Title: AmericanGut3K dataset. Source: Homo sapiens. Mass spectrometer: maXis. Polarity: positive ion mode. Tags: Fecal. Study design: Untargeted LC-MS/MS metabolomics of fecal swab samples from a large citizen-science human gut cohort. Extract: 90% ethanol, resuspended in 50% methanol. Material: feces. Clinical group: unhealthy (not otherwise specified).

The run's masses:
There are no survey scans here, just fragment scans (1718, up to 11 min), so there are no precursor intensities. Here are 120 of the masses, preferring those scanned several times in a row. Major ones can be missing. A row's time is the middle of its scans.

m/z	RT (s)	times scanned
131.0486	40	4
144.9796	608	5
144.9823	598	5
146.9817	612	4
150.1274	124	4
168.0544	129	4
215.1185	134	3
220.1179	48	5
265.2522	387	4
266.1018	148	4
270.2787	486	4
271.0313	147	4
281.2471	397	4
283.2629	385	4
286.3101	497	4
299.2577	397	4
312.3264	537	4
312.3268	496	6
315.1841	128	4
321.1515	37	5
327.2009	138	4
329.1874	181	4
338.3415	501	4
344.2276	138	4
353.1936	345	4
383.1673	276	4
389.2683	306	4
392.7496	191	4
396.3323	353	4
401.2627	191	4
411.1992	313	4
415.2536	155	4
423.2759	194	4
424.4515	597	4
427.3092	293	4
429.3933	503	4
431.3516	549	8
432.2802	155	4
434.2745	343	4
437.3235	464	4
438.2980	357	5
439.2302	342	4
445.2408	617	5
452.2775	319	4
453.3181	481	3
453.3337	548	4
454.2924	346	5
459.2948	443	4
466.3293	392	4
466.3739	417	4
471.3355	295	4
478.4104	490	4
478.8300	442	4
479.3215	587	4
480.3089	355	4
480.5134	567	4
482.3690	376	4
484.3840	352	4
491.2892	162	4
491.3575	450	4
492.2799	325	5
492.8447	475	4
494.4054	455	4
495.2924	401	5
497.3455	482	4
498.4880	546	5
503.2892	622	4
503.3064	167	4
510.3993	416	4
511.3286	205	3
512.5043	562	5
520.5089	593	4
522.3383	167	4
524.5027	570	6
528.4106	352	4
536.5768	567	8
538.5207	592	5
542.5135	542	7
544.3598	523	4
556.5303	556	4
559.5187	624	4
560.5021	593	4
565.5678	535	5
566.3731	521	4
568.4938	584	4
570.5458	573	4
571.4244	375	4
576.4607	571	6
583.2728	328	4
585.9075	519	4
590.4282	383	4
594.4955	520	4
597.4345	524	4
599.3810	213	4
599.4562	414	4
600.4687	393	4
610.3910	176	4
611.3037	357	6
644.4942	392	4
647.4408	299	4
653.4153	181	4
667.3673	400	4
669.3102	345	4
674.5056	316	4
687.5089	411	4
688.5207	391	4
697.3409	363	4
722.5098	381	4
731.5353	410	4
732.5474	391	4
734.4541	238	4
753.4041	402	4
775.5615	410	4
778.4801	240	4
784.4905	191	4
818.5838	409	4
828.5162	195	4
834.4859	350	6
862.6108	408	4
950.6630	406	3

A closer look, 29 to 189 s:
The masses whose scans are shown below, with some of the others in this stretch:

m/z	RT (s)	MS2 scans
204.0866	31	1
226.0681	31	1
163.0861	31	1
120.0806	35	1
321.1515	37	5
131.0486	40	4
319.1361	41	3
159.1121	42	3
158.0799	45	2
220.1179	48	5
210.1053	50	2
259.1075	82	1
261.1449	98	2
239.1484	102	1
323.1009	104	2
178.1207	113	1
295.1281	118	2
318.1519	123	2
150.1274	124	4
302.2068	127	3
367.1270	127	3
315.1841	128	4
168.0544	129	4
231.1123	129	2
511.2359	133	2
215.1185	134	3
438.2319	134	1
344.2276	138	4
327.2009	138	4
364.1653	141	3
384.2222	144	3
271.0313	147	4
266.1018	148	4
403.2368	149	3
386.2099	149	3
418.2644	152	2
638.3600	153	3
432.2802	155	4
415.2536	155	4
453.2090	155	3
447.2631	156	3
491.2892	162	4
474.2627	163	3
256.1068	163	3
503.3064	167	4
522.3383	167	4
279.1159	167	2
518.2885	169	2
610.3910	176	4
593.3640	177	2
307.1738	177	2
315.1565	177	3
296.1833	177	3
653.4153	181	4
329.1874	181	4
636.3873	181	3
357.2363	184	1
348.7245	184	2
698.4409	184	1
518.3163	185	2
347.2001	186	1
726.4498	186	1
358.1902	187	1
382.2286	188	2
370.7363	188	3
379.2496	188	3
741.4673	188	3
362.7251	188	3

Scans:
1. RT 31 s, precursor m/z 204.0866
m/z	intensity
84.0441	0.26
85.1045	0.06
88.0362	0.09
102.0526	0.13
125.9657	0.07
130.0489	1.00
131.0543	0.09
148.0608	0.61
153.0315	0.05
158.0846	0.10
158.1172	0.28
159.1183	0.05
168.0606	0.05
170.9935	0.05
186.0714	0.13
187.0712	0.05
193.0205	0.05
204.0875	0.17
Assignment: Tentatively 2-(propanoylamino)pentanedioic acid, CCC(=O)NC(CCC(=O)O)C(=O)O or a related isomer (C8H13NO5, [M+H]+). A better scan would help confirm this. Estimated probability 0.53.
Possible structures for C8H13NO5 [M+H]+ (probability): 43% 2-(propanoylamino)pentanedioic acid, CCC(=O)NC(CCC(=O)O)C(=O)O; 57% something else
Annotated peaks: m/z 84.0441 C4H6NO+; m/z 130.0489 C5H8NO3+ (loss of C3H6O2); m/z 148.0608 C5H10NO4+ (loss of C3H4O); m/z 204.0875 precursor

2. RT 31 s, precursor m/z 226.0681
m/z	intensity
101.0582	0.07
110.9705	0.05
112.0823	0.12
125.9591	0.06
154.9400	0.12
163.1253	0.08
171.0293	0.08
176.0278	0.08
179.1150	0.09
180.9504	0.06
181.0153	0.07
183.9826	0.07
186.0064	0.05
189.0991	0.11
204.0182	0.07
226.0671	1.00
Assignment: Elutes with scan 1, and the two masses fit one molecule, C8H13NO5, as [M+H]+ there and [M+Na]+ here. So this ion is probably C8H13NNaO5+.

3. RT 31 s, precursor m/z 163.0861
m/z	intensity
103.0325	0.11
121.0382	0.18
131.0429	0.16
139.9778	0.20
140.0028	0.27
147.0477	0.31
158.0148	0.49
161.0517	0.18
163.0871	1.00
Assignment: Tentative composition C9H11N2O+. This ion alone may not settle the call.

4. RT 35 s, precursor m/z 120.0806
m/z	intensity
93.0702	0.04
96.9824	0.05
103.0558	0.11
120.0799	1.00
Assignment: Composition C8H10N+; not identified further.

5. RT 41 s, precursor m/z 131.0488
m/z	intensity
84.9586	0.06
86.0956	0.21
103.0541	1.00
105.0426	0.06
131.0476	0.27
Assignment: Neutral losses: CO to 103.0541. By mass alone: 103.0541 C8H7+.

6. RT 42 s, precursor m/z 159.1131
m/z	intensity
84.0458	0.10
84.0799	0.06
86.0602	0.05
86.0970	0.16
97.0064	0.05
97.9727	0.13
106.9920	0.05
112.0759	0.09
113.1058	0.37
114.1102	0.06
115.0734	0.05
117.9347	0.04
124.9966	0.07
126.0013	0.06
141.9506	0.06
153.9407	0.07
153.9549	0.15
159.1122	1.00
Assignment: Tentative composition C7H15N2O2+.

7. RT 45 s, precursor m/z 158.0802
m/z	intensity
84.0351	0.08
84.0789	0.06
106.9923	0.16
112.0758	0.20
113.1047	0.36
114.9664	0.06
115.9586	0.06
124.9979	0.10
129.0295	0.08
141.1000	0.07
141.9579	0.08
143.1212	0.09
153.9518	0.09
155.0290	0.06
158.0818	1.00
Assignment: Composition C7H12NO3+; not identified further. A better scan would help confirm this.

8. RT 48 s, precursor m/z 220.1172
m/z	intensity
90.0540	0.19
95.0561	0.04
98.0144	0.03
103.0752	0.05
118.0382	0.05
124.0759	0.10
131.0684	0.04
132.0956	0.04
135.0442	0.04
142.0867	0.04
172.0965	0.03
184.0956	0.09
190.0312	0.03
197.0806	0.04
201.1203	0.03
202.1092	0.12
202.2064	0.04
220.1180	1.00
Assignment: [M+H]+ of C9H17NO5; best candidate, uncertain: pantothenic acid, CC(C)(CO)C(O)C(=O)NCCC(=O)O.

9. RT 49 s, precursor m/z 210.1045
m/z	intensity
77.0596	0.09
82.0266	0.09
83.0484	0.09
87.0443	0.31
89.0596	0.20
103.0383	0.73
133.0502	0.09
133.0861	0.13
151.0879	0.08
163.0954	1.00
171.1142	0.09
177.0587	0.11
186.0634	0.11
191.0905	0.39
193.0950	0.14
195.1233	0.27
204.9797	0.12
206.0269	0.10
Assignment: By mass alone: 133.0861 C6H13O3+.

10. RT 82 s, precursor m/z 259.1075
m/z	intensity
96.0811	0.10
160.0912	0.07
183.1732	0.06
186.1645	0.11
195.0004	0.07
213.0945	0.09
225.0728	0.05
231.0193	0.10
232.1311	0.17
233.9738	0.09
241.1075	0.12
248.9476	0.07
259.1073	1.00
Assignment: Tentative composition C14H15N2O3+. A better scan would help confirm this.

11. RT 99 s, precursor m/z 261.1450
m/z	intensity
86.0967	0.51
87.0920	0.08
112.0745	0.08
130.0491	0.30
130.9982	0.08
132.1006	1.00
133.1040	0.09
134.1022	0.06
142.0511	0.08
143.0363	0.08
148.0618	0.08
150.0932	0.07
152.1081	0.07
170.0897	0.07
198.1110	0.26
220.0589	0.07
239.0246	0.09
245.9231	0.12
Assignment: Composition C11H21N2O5+; not identified further.

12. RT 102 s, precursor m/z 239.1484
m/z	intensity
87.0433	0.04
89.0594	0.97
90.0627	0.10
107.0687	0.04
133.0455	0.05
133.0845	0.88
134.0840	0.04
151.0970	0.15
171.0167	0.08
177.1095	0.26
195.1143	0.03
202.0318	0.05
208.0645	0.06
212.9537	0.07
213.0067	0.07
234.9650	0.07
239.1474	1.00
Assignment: Composition C10H23O6+; not identified further. A better scan would help confirm this.

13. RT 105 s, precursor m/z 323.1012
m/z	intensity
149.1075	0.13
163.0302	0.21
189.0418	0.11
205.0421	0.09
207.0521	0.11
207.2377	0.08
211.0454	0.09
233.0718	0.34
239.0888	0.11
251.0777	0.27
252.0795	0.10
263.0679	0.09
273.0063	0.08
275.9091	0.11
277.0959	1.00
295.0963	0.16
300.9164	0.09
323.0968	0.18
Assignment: Ion C18H15N2O4+, likely [M+H]+ of C18H14N2O4; structure open. A better scan would help confirm this. Estimated probability 0.73.
Annotated peaks: m/z 189.0418 C10H7NO3+•; m/z 207.0521 C10H9NO4+•; m/z 233.0718 C15H9N2O+ (loss of C3H6O3); m/z 277.0959 C17H13N2O2+ (loss of CH2O2)

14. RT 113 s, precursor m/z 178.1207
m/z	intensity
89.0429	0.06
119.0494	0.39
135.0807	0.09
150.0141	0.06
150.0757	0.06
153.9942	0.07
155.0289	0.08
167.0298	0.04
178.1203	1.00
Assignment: Tentative composition C9H17NNaO+. A better scan would help confirm this.

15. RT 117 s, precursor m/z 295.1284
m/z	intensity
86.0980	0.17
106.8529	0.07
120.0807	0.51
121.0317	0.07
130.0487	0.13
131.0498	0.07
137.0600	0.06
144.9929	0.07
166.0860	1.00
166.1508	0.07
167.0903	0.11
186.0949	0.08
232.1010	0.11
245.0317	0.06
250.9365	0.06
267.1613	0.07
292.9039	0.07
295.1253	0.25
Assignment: [M+H]+ of C14H18N2O5; best candidate, uncertain: Glutamylphenylalanine, NC(CCC(=O)NC(Cc1ccccc1)C(=O)O)C(=O)O. Estimated probability 0.61.
Possible structures for C14H18N2O5 [M+H]+ (probability): 61% Glutamylphenylalanine, NC(CCC(=O)NC(Cc1ccccc1)C(=O)O)C(=O)O; 39% something else
Annotated peaks: m/z 120.0807 C8H10N+; m/z 130.0487 C5H8NO3+; m/z 131.0498 C9H7O+; m/z 137.0600 C8H9O2+; m/z 166.0860 C9H12NO2+; m/z 295.1253 precursor

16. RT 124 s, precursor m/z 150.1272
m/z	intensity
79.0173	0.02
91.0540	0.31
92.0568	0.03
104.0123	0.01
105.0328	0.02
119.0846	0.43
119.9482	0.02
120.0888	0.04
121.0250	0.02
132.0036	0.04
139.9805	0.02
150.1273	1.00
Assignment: Composition C10H16N+; not identified further. Estimated probability 0.98. Class: Benzene and substituted derivatives. A better scan would help confirm this.
Annotated peaks: m/z 91.0540 C7H7+ (loss of C3H9N); m/z 119.0846 C9H11+ (loss of CH5N); m/z 150.1273 precursor

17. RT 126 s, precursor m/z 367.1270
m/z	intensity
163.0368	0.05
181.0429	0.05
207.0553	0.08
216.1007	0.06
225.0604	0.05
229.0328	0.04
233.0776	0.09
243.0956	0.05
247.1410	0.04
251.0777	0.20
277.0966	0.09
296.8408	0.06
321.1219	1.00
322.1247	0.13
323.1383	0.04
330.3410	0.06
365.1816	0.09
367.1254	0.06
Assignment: Tentative composition C18H18F3N2O3+. Estimated probability 0.51.
Annotated peaks: m/z 163.0368 C7H6F3O+; m/z 207.0553 C10H8FN2O2+; m/z 216.1007 C13H14NO2+; m/z 251.0777 C13H10F3N2+; m/z 277.0966 C14H14FN2O3+ (loss of C4H4F2); m/z 321.1219 C17H16F3N2O+ (loss of CH2O2); m/z 367.1254 precursor

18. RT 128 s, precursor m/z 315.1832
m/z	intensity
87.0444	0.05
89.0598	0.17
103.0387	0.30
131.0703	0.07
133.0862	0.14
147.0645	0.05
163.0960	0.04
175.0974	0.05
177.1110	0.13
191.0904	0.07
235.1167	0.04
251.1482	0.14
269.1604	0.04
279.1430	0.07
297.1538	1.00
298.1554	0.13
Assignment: Probably not a sample metabolite as such: magnesium adduct ion, MgC15H31O3S+. Estimated probability 0.50.

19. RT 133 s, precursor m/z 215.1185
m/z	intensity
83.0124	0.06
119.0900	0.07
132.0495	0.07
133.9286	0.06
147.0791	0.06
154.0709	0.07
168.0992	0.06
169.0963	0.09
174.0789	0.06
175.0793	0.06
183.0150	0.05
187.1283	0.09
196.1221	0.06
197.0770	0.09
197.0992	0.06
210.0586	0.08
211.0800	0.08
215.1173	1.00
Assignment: Tentative composition C13H15N2O+. A better scan would help confirm this.

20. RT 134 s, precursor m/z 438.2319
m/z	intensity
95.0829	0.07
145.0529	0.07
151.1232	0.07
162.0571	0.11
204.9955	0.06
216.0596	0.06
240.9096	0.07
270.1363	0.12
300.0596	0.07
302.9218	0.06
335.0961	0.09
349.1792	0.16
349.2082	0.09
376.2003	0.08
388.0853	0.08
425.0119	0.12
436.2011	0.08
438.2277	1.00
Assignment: By mass alone: 151.1232 C9H15N2+.

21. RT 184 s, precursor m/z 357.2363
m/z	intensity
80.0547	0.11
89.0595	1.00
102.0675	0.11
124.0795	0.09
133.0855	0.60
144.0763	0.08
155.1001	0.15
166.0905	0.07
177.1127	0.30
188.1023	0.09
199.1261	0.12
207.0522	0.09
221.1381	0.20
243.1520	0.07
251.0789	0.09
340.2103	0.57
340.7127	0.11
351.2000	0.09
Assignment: Neutral losses: NH3 to 340.2103. By mass alone: 89.0595 C4H9O2+. Possible markers: 89.0595 (polyethylene glycol unit). Tentative formulas, best first: C18H33N2O5+, score 0.60. If right, neutral C18H32N2O5, [M+H]+.

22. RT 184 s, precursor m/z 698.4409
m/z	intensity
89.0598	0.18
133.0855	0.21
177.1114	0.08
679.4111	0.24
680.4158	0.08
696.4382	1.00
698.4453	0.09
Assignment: [M+NH4]+ of C30H62O16; best candidate, uncertain: HO-PEG15-OH, OCCOCCOCCOCCOCCOCCOCCOCCOCCOCCOCCOCCOCCOCCOCCO. The selected precursor is its M+2 isotope peak. Estimated probability 0.61.

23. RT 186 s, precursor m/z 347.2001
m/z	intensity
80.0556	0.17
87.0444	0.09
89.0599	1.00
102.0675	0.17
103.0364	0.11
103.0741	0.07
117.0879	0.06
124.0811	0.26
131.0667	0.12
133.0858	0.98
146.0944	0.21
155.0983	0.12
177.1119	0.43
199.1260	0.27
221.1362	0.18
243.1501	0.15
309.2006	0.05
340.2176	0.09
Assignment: By mass alone: 89.0599 C4H9O2+, 87.0444 C4H7O2+. Possible markers: 89.0599 (polyethylene glycol unit). Tentative formulas, best first: C16H31N2O4S+, score 0.23.

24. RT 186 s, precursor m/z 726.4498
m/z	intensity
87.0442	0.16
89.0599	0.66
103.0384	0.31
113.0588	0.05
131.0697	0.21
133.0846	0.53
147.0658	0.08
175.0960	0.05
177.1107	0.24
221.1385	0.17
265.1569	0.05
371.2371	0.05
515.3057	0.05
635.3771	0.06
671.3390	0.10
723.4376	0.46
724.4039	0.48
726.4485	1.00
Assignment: Tentative composition C31H68NO17+. Estimated probability 0.73.
Annotated peaks: m/z 87.0442 C4H7O2+; m/z 89.0599 C4H9O2+; m/z 103.0384 C4H7O3+; m/z 113.0588 C6H9O2+; m/z 131.0697 C6H11O3+; m/z 147.0658 C6H11O4+; m/z 175.0960 C8H15O4+; m/z 221.1385 C10H21O5+; m/z 265.1569 C19H21O+; m/z 371.2371 C27H31O+; m/z 726.4485 precursor

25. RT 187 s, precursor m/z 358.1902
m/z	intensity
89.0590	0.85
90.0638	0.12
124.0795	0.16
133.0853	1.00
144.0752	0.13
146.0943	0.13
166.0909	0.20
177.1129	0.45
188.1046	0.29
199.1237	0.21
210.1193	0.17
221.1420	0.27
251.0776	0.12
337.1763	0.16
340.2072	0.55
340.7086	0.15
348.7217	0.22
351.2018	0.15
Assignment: By mass alone: 89.0590 C4H9O2+. Possible markers: 89.0590 (polyethylene glycol unit).

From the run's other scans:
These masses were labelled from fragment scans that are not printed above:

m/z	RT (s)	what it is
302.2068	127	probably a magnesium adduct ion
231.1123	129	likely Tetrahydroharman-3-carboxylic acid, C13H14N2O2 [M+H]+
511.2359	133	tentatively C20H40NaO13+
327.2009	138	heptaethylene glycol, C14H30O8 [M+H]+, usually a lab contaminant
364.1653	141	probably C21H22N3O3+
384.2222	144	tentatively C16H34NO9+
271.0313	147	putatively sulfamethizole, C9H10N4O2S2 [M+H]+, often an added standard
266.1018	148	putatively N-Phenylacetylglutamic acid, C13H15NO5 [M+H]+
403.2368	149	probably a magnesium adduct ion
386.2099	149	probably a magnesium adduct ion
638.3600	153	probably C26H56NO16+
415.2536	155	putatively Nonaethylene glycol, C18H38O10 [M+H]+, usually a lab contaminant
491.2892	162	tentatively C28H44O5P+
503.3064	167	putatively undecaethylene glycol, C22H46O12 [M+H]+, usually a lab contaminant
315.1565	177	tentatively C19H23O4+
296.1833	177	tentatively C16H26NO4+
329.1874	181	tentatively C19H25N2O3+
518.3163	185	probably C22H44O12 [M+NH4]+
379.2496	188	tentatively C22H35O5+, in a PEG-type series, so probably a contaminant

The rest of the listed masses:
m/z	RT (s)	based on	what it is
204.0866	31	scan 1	tentatively 2-(propanoylamino)pentanedioic acid or an isomer, C8H13NO5 [M+H]+
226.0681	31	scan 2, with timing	probably [M+Na]+ of the molecule that gives 204.0866 (tentatively 2-(propanoylamino)pentanedioic acid or an isomer)
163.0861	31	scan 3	tentatively C9H11N2O+
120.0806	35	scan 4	probably C8H10N+
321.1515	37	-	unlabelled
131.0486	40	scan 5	unlabelled
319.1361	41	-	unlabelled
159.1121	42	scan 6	tentatively C7H15N2O2+
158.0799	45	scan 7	probably C7H12NO3+
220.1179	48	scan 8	tentatively pantothenic acid, C9H17NO5 [M+H]+
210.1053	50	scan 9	unlabelled
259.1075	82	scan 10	tentatively C14H15N2O3+
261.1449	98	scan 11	probably C11H21N2O5+
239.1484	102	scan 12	probably C10H23O6+
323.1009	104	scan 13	probably C18H14N2O4 [M+H]+
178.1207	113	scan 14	tentatively C9H17NNaO+
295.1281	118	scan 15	tentatively Glutamylphenylalanine, C14H18N2O5 [M+H]+
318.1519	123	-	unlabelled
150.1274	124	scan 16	probably C10H16N+
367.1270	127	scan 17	tentatively C18H18F3N2O3+
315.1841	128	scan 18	probably a magnesium adduct ion
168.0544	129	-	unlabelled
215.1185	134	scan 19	tentatively C13H15N2O+
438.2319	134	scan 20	unlabelled
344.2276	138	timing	probably [M+NH4]+ of the molecule that gives 327.2009 (heptaethylene glycol), usually a lab contaminant
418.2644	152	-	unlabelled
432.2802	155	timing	probably [M+NH4]+ of the molecule that gives 415.2536 (putatively Nonaethylene glycol), usually a lab contaminant
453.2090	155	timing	probably [M+K]+ of the molecule that gives 415.2536 (putatively Nonaethylene glycol), usually a lab contaminant
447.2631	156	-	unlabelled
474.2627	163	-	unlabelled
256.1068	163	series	likely an ethoxylated polymer, in a series 44.026 Da apart in neutral mass
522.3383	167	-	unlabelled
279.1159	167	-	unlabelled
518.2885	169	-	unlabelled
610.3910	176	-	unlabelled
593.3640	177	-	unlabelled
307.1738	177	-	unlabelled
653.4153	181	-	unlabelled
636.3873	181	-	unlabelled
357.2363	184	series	likely an ethoxylated polymer, in a series 44.026 Da apart in neutral mass
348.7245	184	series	likely an ethoxylated polymer, in a series 44.026 Da apart in neutral mass
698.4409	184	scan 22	perhaps an isotope peak of C30H66NO16+
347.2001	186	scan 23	unlabelled
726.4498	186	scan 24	tentatively C31H68NO17+
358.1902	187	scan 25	unlabelled
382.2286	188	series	likely an ethoxylated polymer, in a series 44.026 Da apart in neutral mass
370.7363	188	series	likely an ethoxylated polymer, in a series 44.026 Da apart in neutral mass
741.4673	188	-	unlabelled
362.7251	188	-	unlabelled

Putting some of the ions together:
- At 31 s, 2 masses probably come from one molecule, tentatively 2-(propanoylamino)pentanedioic acid or an isomer (C8H13NO5): 204.0866 [M+H]+ and 226.0681 [M+Na]+.
- At 138 s, 2 masses probably come from one molecule, heptaethylene glycol (C14H30O8), usually a lab contaminant: 327.2009 [M+H]+ and 344.2276 [M+NH4]+.
- At 155 s, 3 masses probably come from one molecule, putatively Nonaethylene glycol (C18H38O10), usually a lab contaminant: 415.2536 [M+H]+, 432.2802 [M+NH4]+ and 453.2090 [M+K]+.